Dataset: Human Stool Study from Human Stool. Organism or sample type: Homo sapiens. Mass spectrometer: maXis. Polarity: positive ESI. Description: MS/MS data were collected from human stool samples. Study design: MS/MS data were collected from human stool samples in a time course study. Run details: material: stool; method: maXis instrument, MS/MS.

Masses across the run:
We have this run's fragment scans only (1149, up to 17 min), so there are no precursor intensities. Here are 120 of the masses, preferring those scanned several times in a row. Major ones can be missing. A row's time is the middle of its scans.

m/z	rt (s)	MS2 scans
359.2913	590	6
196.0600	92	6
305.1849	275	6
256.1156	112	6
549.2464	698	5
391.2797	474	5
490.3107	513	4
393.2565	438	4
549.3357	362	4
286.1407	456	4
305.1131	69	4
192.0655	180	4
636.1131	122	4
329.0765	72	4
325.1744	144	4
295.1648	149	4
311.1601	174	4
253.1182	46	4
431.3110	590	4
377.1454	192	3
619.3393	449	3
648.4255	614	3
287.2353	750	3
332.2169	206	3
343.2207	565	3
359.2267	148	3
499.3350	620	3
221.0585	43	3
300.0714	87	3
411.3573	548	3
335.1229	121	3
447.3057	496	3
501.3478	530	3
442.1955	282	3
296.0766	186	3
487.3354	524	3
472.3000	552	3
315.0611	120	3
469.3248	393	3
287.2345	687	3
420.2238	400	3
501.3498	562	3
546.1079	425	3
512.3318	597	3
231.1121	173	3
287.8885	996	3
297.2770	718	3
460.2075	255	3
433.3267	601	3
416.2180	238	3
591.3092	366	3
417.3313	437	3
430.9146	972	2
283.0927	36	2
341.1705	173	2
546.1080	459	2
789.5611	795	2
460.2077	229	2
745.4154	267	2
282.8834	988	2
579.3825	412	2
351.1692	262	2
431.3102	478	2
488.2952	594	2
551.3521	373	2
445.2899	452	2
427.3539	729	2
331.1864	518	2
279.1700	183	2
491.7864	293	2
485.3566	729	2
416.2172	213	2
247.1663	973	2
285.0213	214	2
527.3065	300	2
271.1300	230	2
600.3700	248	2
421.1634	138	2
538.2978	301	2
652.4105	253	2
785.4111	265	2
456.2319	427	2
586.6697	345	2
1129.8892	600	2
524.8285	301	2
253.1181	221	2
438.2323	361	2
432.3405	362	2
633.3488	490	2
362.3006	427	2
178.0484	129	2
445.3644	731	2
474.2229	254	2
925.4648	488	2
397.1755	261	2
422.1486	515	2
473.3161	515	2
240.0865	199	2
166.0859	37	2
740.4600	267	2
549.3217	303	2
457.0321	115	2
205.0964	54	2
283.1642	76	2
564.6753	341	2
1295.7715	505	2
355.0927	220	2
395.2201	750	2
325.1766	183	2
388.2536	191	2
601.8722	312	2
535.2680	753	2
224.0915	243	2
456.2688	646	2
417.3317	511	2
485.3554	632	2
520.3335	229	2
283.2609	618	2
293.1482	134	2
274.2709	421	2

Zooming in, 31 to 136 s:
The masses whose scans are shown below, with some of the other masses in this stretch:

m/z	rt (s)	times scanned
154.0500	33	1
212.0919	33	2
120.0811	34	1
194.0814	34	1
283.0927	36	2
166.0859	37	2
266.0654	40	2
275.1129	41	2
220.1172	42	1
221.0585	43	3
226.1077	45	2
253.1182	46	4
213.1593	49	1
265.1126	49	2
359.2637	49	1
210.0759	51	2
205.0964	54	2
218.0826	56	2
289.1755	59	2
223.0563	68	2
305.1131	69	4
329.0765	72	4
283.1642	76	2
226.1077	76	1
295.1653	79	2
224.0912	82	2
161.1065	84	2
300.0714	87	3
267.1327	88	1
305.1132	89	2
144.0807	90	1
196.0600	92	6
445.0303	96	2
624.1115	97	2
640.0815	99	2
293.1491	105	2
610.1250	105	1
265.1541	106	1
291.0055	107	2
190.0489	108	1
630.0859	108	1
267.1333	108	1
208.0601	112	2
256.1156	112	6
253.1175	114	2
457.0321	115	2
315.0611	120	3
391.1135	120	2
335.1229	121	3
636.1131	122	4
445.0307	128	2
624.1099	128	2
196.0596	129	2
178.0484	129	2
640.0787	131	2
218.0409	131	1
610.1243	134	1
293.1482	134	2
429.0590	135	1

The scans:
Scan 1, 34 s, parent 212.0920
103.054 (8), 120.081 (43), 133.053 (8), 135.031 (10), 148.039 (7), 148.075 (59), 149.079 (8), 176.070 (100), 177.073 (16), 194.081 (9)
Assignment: Likely formula C10H13NO4 ([M+H]+, ion C10H14NO4+). Confidence 1.00. Likely class: Benzene and substituted derivatives.
Peak formulas, by exact mass:
- m/z 103.054 C8H7+
- m/z 120.081 C8H10N+
- m/z 148.039 C8H6NO2+
- m/z 148.075 C9H10NO+
- m/z 176.070 C10H10NO2+
- m/z 194.081 C10H12NO3+
Structure candidates for C10H13NO4 [M+H]+, most likely first:
- CC(O)CNc1cc(C(=O)O)ccc1O 0.17
- CC(O)CNc1c(O)cccc1C(=O)O 0.10
- CC(O)CNc1ccc(O)c(C(=O)O)c1 (in silico) 0.07
- something else 0.66

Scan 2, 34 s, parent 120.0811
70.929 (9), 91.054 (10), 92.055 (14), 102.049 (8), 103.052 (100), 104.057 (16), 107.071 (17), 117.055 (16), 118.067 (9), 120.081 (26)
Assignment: Composition C8H10N+; not identified further. Possibly formed in the source. Confidence 1.00.
Peak formulas, by exact mass:
- m/z 91.054 C7H7+
- m/z 103.052 C8H7+
- m/z 120.081 C8H10N+ precursor

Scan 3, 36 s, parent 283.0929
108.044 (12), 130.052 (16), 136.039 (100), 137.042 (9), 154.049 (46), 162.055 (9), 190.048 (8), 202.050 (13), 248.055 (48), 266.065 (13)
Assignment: Tentatively NC(CCC(=O)Nc1ccc(O)c(C(=O)O)c1)C(=O)O (C12H14N2O6, [M+H]+). Confidence 0.53. Likely class: Carboxylic acids and derivatives.
Peak formulas, by exact mass:
- m/z 108.044 C6H6NO+
- m/z 130.052 C5H8NO3+
- m/z 136.039 C7H6NO2+
- m/z 154.049 C7H8NO3+
- m/z 162.055 C9H8NO2+
- m/z 202.050 C11H8NO3+
- m/z 248.055 C12H10NO5+
- m/z 266.065 C12H12NO6+
Structure candidates for C12H14N2O6 [M+H]+, most likely first:
- NC(CCC(=O)Nc1ccc(O)c(C(=O)O)c1)C(=O)O 0.53
- Nc1ccc(O)c(C(=O)O)c1C(=O)CCC(N)C(=O)O 0.04
- something else 0.43

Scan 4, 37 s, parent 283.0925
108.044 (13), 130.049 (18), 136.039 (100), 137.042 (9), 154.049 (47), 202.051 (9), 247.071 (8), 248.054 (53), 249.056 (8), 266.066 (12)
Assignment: Likely formula C12H14N2O6 ([M+H]+, ion C12H15N2O6+). Confidence 0.98. Likely class: Carboxylic acids and derivatives.
Peak formulas, by exact mass:
- m/z 108.044 C6H6NO+
- m/z 130.049 C5H8NO3+
- m/z 136.039 C7H6NO2+
- m/z 154.049 C7H8NO3+
- m/z 202.051 C11H8NO3+
- m/z 247.071 C12H11N2O4+
- m/z 248.054 C12H10NO5+
- m/z 266.066 C12H12NO6+

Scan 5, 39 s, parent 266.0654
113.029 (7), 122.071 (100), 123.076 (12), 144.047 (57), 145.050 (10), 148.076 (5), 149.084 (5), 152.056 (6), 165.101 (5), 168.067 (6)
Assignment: Appears at about the same time as scan 3, and the two masses fit one molecule, C12H14N2O6, as [M+H]+ there and [M+H-NH3]+ here. The ion is then C12H12NO6+.
Peak formulas, by exact mass:
- m/z 148.076 C9H10NO+
- m/z 168.067 C8H10NO3+

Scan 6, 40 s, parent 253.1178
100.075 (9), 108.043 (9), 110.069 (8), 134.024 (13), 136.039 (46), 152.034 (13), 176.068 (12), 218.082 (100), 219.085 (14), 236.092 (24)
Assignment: Likely formula C12H16N2O4 ([M+H]+, ion C12H17N2O4+). Confidence 0.96. Likely class: Benzene and substituted derivatives.
Peak formulas, by exact mass:
- m/z 100.075 C5H10NO+
- m/z 108.043 C6H6NO+
- m/z 134.024 C7H4NO2+
- m/z 136.039 C7H6NO2+
- m/z 152.034 C7H6NO3+
- m/z 218.082 C12H12NO3+
- m/z 236.092 C12H14NO4+
Structure candidates for C12H16N2O4 [M+H]+, most likely first:
- 5-(5-aminopentanoylamino)-2-hydroxybenzoic acid, NCCCCC(=O)Nc1ccc(O)c(C(=O)O)c1 0.50
- 5-(4-aminopentanoylamino)-2-hydroxybenzoic acid, CC(N)CCC(=O)Nc1ccc(O)c(C(=O)O)c1 0.04
- something else 0.46

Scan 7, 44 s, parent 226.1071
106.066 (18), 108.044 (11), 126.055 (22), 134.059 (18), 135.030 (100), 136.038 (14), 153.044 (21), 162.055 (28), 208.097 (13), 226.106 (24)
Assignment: Likely formula C11H15NO4 ([M+H]+, ion C11H16NO4+). Confidence 0.94. Likely class: Benzene and substituted derivatives.
Peak formulas, by exact mass:
- m/z 106.066 C7H8N+
- m/z 108.044 C6H6NO+
- m/z 126.055 C6H8NO2+
- m/z 134.059 C8H8NO+
- m/z 136.038 C7H6NO2+
- m/z 162.055 C9H8NO2+
- m/z 208.097 C11H14NO3+
- m/z 226.106 C11H16NO4+ precursor

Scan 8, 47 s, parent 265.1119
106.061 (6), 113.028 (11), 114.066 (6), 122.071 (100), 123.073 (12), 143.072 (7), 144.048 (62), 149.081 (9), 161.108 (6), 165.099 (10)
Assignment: Composition C12H17N4OS+; not identified further. Confidence 1.00. Likely class: Diazines.
Peak formulas, by exact mass:
- m/z 114.066 C4H8N3O+
- m/z 122.071 C6H8N3+
- m/z 144.048 C6H10NOS+
- m/z 149.081 C7H9N4+
- m/z 161.108 C10H13N2+

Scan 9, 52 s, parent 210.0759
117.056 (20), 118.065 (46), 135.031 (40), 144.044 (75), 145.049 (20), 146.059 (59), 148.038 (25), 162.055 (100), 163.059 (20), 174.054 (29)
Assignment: Likely formula C10H11NO4 ([M+H]+, ion C10H12NO4+). Confidence 0.77.
Peak formulas, by exact mass:
- m/z 117.056 C5H9O3+
- m/z 118.065 C8H8N+
- m/z 144.044 C9H6NO+
- m/z 146.059 C9H8NO+
- m/z 148.038 C8H6NO2+
- m/z 162.055 C9H8NO2+
- m/z 174.054 C10H8NO2+

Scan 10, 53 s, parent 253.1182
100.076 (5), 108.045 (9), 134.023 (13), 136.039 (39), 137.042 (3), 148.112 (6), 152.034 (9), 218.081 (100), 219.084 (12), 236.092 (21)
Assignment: Tentatively 5-(5-aminopentanoylamino)-2-hydroxybenzoic acid, NCCCCC(=O)Nc1ccc(O)c(C(=O)O)c1 (C12H16N2O4, [M+H]+). Confidence 0.50. Likely class: Benzene and substituted derivatives.
Peak formulas, by exact mass:
- m/z 100.076 C5H10NO+
- m/z 108.045 C6H6NO+
- m/z 134.023 C7H4NO2+
- m/z 136.039 C7H6NO2+
- m/z 148.112 C10H14N+
- m/z 152.034 C7H6NO3+
- m/z 218.081 C12H12NO3+
- m/z 236.092 C12H14NO4+
Structure candidates for C12H16N2O4 [M+H]+, most likely first:
- 5-(5-aminopentanoylamino)-2-hydroxybenzoic acid, NCCCCC(=O)Nc1ccc(O)c(C(=O)O)c1 0.50
- 5-(4-aminopentanoylamino)-2-hydroxybenzoic acid, CC(N)CCC(=O)Nc1ccc(O)c(C(=O)O)c1 0.04
- something else 0.46

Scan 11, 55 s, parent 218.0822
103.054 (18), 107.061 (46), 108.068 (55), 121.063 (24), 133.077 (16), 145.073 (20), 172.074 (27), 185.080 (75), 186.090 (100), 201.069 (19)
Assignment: Composition C12H12NO3+; not identified further. Possibly formed in the source. Some main peaks are unassigned, so the spectrum may be mixed.

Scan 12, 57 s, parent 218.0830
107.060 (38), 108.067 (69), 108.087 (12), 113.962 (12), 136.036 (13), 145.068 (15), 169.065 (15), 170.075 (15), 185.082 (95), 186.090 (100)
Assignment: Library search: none. Ranked ion formulas (unconfirmed): C12H12NO3+ 0.65. If right, neutral C12H11NO3, [M+H]+.

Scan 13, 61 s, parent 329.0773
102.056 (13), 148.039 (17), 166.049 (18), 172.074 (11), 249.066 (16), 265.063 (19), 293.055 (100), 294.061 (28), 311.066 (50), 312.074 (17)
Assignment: Likely formula C16H12N2O6 ([M+H]+, ion C16H13N2O6+). Confidence 0.80.
Peak formulas, by exact mass:
- m/z 148.039 C8H6NO2+
- m/z 166.049 C8H8NO3+
- m/z 172.074 C11H10NO+
- m/z 249.066 C15H9N2O2+
- m/z 265.063 C15H9N2O3+
- m/z 293.055 C16H9N2O4+
- m/z 311.066 C16H11N2O5+
Structure candidates for C16H12N2O6 [M+H]+, most likely first:
- O=C(O)c1cccc(N=CC=Nc2cccc(C(=O)O)c2O)c1O 0.30
- 2-[[2-(2-carboxyanilino)-2-oxoacetyl]amino]benzoic acid, O=C(Nc1ccccc1C(=O)O)C(=O)Nc1ccccc1C(=O)O 0.04
- O=C(O)c1ccc(N=CC=Nc2ccc(C(=O)O)c(O)c2)cc1O 0.04
- something else 0.62

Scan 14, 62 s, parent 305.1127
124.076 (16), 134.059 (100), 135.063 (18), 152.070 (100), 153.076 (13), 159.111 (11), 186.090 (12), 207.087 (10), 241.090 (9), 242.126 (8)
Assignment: Likely formula C15H16N2O5 ([M+H]+, ion C15H17N2O5+). Confidence 0.86. Likely class: Pyridines and derivatives. A better scan would help confirm this.
Peak formulas, by exact mass:
- m/z 124.076 C7H10NO+
- m/z 134.059 C8H8NO+
- m/z 152.070 C8H10NO2+
- m/z 186.090 C12H12NO+

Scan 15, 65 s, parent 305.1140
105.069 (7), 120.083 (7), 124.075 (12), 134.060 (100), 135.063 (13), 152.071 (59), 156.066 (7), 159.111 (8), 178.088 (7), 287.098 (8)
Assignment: Likely formula C15H16N2O5 ([M+H]+, ion C15H17N2O5+). Confidence 0.87. Likely class: Pyridines and derivatives. A better scan would help confirm this.
Peak formulas, by exact mass:
- m/z 105.069 C8H9+
- m/z 120.083 C8H10N+
- m/z 124.075 C7H10NO+
- m/z 134.060 C8H8NO+
- m/z 152.071 C8H10NO2+
- m/z 156.066 C7H10NO3+
- m/z 178.088 C10H12NO2+

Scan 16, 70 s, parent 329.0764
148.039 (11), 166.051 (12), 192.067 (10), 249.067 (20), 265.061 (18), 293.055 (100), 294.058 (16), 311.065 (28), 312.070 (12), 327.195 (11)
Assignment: Ion formula probably C16H13N2O6+. Confidence 0.55.
Peak formulas, by exact mass:
- m/z 148.039 C8H6NO2+
- m/z 166.051 C8H8NO3+
- m/z 192.067 C10H10NO3+
- m/z 249.067 C15H9N2O2+
- m/z 265.061 C15H9N2O3+
- m/z 293.055 C16H9N2O4+
- m/z 311.065 C16H11N2O5+

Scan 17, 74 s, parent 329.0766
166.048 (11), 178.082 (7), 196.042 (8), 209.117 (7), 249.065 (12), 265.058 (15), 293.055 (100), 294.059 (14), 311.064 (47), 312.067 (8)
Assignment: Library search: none. No confident formula. Losses from the precursor: H2O to 311.064, 2 H2O to 293.055, CH2O2 + H2O to 265.058.

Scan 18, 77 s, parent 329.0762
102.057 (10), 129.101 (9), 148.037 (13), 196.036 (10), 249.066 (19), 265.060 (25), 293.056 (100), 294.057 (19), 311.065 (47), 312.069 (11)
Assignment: Ion formula probably C16H13N2O6+. A better scan would help confirm this. Confidence 0.72.
Peak formulas, by exact mass:
- m/z 249.066 C15H9N2O2+
- m/z 265.060 C15H9N2O3+
- m/z 293.056 C16H9N2O4+
- m/z 311.065 C16H11N2O5+

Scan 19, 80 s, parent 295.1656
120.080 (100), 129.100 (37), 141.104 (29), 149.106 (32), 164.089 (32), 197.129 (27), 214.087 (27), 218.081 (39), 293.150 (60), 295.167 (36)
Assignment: Ion formula probably C15H23N2O4+. A better scan would help confirm this.

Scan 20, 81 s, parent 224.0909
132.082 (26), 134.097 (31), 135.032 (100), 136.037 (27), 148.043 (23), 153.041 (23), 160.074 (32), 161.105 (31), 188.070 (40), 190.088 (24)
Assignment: Likely formula C11H13NO4 ([M+H]+, ion C11H14NO4+). Confidence 0.71.
Peak formulas, by exact mass:
- m/z 132.082 C9H10N+
- m/z 134.097 C9H12N+
- m/z 160.074 C10H10NO+
- m/z 188.070 C11H10NO2+
Structure candidates for C11H13NO4 [M+H]+, most likely first:
- 4-hydroxy-3-[[(2S)-oxetan-2-yl]methylamino]benzoic acid, O=C(O)c1ccc(O)c(NCC2CCO2)c1 0.19
- 2-(3-carboxy-2-methylpropyl)pyridine-3-carboxylic acid, CC(CC(=O)O)Cc1ncccc1C(=O)O 0.04
- something else 0.77

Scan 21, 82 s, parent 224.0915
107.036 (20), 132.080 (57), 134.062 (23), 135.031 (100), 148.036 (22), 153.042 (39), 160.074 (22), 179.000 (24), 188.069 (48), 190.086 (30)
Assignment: Ion formula probably C11H14NO4+. Confidence 0.87.
Peak formulas, by exact mass:
- m/z 132.080 C9H10N+
- m/z 134.062 C8H8NO+
- m/z 160.074 C10H10NO+
- m/z 188.069 C11H10NO2+

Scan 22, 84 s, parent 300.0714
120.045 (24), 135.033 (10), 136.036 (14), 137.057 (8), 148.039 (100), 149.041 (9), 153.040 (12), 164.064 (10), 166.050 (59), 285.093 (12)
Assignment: Ion formula probably C12H14NO8+. Confidence 0.58.
Peak formulas, by exact mass:
- m/z 120.045 C7H6NO+
- m/z 148.039 C8H6NO2+
- m/z 153.040 C4H9O6+
- m/z 166.050 C8H8NO3+
Structure candidates for C12H13NO8 [M+H]+, most likely first:
- 2-(4,5-dimethoxy-2-nitrophenyl)butanedioic acid, COc1cc(C(CC(=O)O)C(=O)O)c([N+](=O)[O-])cc1OC 0.35
- COc1cc(COCC(=O)C(=O)O)c([N+](=O)[O-])cc1OC (in silico) 0.04
- 2-acetyloxy-2-(4,5-dimethoxy-2-nitrophenyl)acetic acid, COc1cc(C(OC(C)=O)C(=O)O)c([N+](=O)[O-])cc1OC 0.04
- something else 0.57

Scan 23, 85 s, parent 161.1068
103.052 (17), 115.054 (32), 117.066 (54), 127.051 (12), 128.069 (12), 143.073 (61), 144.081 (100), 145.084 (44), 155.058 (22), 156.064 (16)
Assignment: Composition C10H13N2+; not identified further. A better scan would help confirm this. Some main peaks are unassigned, so the spectrum may be mixed.

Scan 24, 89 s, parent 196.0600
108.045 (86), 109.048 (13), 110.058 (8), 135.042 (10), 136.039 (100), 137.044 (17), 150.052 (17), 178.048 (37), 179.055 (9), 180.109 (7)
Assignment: Likely formula C9H9NO4 ([M+H]+, ion C9H10NO4+). A better scan would help confirm this. Confidence 0.75.
Peak formulas, by exact mass:
- m/z 108.045 C6H6NO+
- m/z 136.039 C7H6NO2+
Structure candidates for C9H9NO4 [M+H]+, most likely first:
- N-Acetyl Mesalazine, CC(=O)Nc1ccc(O)c(C(=O)O)c1 0.06
- 4-acetamidosalicylic acid, CC(=O)Nc1ccc(C(=O)O)c(O)c1 0.03
- 4-hydroxy-2-methoxy-1,4-benzoxazin-3-one, COC1Oc2ccccc2N(O)C1=O 0.03
- something else 0.88

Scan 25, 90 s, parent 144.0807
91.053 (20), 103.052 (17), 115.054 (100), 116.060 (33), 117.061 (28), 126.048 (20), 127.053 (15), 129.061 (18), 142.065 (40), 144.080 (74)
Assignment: Composition C10H10N+; not identified further.

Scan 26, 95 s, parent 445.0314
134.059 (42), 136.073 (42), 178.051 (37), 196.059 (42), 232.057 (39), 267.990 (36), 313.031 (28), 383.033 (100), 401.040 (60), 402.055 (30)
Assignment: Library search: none. No confident formula. Losses from the precursor: CO2 to 401.040.

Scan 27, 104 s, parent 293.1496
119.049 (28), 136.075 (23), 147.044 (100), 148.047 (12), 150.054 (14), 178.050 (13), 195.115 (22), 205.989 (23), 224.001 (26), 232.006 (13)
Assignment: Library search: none. Ranked ion formulas (unconfirmed): C15H21N2O4+ 0.21.

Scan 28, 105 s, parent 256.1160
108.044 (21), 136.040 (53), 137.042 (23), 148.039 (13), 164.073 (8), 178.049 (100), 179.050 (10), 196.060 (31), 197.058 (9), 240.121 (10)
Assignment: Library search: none. Ranked ion formulas (unconfirmed): C12H18NO5+ 0.74. If right, neutral C12H17NO5, [M+H]+. If C12H18NO5+: assigned product ions: 196.060 C9H10NO4+, 178.049 C9H8NO3+, 136.040 C7H6NO2+, 108.044 C6H6NO+.

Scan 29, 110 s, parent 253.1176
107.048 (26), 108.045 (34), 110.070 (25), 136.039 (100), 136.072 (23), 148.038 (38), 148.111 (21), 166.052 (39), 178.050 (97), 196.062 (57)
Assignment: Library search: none. Ranked ion formulas (unconfirmed): C12H17N2O4+ 0.51. If right, neutral C12H16N2O4, [M+H]+. If C12H17N2O4+: assigned product ions: 196.062 C9H10NO4+, 178.050 C9H8NO3+, 166.052 C8H8NO3+, 148.111 C10H14N+, 148.038 C8H6NO2+, 136.039 C7H6NO2+, 108.045 C6H6NO+, 107.048 C7H7O+.

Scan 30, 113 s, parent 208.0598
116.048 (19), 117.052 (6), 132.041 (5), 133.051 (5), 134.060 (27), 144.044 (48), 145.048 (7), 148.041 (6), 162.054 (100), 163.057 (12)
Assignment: Likely formula C10H9NO4 ([M+H]+, ion C10H10NO4+). Confidence 0.97. Likely class: Indoles and derivatives.
Peak formulas, by exact mass:
- m/z 116.048 C8H6N+
- m/z 134.060 C8H8NO+
- m/z 144.044 C9H6NO+
- m/z 148.041 C8H6NO2+
- m/z 162.054 C9H8NO2+
Structure candidates for C10H9NO4 [M+H]+, most likely first:
- 2-(7-hydroxy-2-oxo-1,3-dihydroindol-3-yl)acetic acid, O=C(O)CC1C(=O)Nc2c(O)cccc21 0.14
- 2-(6-hydroxy-2-oxo-1,3-dihydroindol-3-yl)acetic acid, O=C(O)CC1C(=O)Nc2cc(O)ccc21 0.05
- 2-(5-hydroxy-2-oxo-1,3-dihydroindol-3-yl)acetic acid, O=C(O)CC1C(=O)Nc2ccc(O)cc21 (in silico) 0.03
- something else 0.78

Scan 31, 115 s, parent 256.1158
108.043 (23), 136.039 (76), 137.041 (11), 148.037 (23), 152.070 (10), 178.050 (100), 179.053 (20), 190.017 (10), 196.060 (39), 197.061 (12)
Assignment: Ion formula probably C12H18NO5+. Confidence 0.53.
Peak formulas, by exact mass:
- m/z 108.043 C6H6NO+
- m/z 136.039 C7H6NO2+
- m/z 152.070 C8H10NO2+
- m/z 178.050 C9H8NO3+
- m/z 196.060 C9H10NO4+

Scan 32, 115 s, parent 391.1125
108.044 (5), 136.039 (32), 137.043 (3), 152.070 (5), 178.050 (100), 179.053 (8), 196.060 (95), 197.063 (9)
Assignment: Composition C18H19N2O8+; not identified further. Confidence 1.00. Likely class: Benzene and substituted derivatives.
Peak formulas, by exact mass:
- m/z 108.044 C6H6NO+
- m/z 136.039 C7H6NO2+
- m/z 152.070 C8H10NO2+
- m/z 178.050 C9H8NO3+
- m/z 196.060 C9H10NO4+

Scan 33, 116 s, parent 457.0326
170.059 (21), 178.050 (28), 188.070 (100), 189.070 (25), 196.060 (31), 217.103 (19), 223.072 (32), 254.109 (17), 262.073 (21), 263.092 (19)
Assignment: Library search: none. No confident formula.

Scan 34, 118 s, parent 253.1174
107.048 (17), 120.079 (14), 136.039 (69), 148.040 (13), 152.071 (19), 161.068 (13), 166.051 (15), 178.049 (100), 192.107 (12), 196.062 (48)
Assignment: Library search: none. Ranked ion formulas (unconfirmed): C12H17N2O4+ 0.44.

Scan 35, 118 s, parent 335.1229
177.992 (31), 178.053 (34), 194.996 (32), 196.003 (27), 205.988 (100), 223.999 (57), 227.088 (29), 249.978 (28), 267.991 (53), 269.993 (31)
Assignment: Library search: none. No confident formula.

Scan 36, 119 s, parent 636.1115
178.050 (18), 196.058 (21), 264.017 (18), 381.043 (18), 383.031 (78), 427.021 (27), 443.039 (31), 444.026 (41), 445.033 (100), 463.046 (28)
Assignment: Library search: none. Ranked ion formulas (unconfirmed): C34H22NO12+ 0.12; C20H30NO20S+ 0.11.

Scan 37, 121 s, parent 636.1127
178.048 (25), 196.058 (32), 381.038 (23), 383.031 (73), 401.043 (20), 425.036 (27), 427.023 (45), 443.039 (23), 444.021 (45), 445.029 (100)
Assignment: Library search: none. Ranked ion formulas (unconfirmed): C34H22NO12+ 0.11.

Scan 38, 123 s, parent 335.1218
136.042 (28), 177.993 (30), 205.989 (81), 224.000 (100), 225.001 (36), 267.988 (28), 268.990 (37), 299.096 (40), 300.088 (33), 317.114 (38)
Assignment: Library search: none. No confident formula. Losses from the precursor: H2O to 317.114, H2O + NH3 to 300.088.

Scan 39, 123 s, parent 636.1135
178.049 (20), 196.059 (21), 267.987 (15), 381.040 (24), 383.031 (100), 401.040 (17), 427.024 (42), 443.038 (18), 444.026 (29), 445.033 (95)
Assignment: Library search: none. Ranked ion formulas (unconfirmed): C34H22NO12+ 0.13.

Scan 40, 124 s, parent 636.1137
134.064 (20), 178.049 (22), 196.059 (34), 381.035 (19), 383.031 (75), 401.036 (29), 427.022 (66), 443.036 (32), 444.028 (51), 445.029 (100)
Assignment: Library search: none. Ranked ion formulas (unconfirmed): C34H22NO12+ 0.12.

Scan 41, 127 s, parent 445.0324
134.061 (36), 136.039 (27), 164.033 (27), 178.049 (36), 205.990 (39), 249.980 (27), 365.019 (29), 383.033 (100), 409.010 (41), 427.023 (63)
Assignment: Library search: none. Ranked ion formulas (unconfirmed): C19H18BrN4O2S+ 0.24; C14H18N2NaO9S2+ 0.13. Losses from the precursor: H2O to 427.023, 2 H2O to 409.010.

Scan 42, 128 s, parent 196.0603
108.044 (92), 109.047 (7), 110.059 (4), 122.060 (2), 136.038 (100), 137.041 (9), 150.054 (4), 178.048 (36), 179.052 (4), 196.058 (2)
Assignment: [M+H]+ of C9H9NO4. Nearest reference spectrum N-Acetyl Mesalazine, c1(NC(C)=O)ccc(O)c(C(=O)O)c1; the fit is partial, so an isomer is as likely. Class: Benzenoids > Benzene and substituted derivatives.
Peak formulas, by exact mass:
- m/z 108.044 C6H6NO+
- m/z 110.059 C6H8NO+
- m/z 136.038 C7H6NO2+
- m/z 150.054 C8H8NO2+
- m/z 178.048 C9H8NO3+

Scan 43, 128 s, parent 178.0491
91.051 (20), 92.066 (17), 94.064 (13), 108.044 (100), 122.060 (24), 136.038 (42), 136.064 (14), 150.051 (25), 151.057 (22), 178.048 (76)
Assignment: Elutes with scan 42, and the two masses fit one molecule, C9H9NO4, as [M+H]+ there and [M+H-H2O]+ here. The ion is then C9H8NO3+.

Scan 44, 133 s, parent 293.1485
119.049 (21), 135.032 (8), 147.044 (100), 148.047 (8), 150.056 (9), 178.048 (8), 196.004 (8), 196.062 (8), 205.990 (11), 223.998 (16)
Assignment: Likely formula C15H20N2O4 ([M+H]+, ion C15H21N2O4+). Confidence 0.79.
Peak formulas, by exact mass:
- m/z 119.049 C8H7O+
- m/z 147.044 C9H7O2+
- m/z 150.056 C8H8NO2+
- m/z 196.062 C9H10NO4+

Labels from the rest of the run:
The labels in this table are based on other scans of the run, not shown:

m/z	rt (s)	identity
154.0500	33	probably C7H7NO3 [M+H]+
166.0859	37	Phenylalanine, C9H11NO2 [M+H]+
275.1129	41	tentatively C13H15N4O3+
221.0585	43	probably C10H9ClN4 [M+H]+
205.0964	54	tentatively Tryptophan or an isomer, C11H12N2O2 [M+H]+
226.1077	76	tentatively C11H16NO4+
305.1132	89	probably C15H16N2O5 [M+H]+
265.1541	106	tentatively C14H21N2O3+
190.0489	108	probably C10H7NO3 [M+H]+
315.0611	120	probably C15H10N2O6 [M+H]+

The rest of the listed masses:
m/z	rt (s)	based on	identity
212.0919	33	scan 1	probably C10H13NO4 [M+H]+
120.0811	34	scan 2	C8H10N+
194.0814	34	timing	probably [M+H-H2O]+ of the molecule that gives 212.0919 (C10H13NO4)
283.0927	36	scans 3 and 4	tentatively NC(CCC(=O)Nc1ccc(O)c(C(=O)O)c1)C(=O)O, C12H14N2O6 [M+H]+
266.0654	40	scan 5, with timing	probably [M+H-NH3]+ of the molecule that gives 283.0927 (tentatively NC(CCC(=O)Nc1ccc(O)c(C(=O)O)c1)C(=O)O)
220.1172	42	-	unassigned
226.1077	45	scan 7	probably C11H15NO4 [M+H]+
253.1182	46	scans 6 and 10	tentatively 5-(5-aminopentanoylamino)-2-hydroxybenzoic acid, C12H16N2O4 [M+H]+
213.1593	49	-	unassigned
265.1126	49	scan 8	C12H17N4OS+
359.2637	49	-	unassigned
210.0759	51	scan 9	probably C10H11NO4 [M+H]+
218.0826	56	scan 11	probably C12H12NO3+ (the spectrum may be mixed)
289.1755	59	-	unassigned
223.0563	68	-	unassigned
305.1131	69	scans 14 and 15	probably C15H16N2O5 [M+H]+
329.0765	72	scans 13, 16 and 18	probably C16H12N2O6 [M+H]+
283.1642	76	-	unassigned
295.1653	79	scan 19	tentatively C15H23N2O4+
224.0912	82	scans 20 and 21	probably C11H13NO4 [M+H]+
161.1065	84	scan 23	probably C10H13N2+ (the spectrum may be mixed)
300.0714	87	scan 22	tentatively C12H14NO8+
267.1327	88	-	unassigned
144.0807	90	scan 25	probably C10H10N+
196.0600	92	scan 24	probably C9H9NO4 [M+H]+
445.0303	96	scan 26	unassigned
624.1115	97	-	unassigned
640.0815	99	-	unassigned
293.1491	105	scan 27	unassigned
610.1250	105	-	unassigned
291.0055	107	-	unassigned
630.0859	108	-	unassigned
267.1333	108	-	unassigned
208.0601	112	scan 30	probably C10H9NO4 [M+H]+
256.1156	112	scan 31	tentatively C12H18NO5+
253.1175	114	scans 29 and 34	unassigned
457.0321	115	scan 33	unassigned
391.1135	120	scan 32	C18H19N2O8+
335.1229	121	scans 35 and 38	unassigned
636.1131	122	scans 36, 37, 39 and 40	unassigned
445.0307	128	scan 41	unassigned
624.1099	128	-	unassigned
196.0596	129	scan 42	tentatively N-Acetyl Mesalazine or an isomer, C9H9NO4 [M+H]+
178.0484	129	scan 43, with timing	probably [M+H-H2O]+ of the molecule that gives 196.0596 (tentatively N-Acetyl Mesalazine or an isomer)
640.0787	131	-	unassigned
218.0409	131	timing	probably [M+Na]+ of the molecule that gives 196.0596 (tentatively N-Acetyl Mesalazine or an isomer)
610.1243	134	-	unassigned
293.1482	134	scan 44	probably C15H20N2O4 [M+H]+
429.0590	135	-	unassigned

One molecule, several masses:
- At 33 s, 2 masses probably come from one molecule, C10H13NO4: 212.0919 [M+H]+ and 194.0814 [M+H-H2O]+.
- At 36 s, 2 masses probably come from one molecule, tentatively NC(CCC(=O)Nc1ccc(O)c(C(=O)O)c1)C(=O)O (C12H14N2O6): 283.0927 [M+H]+ and 266.0654 [M+H-NH3]+.
- At 129 s, 3 masses probably come from one molecule, tentatively N-Acetyl Mesalazine or an isomer (C9H9NO4): 196.0596 [M+H]+, 218.0409 [M+Na]+ and 178.0484 [M+H-H2O]+.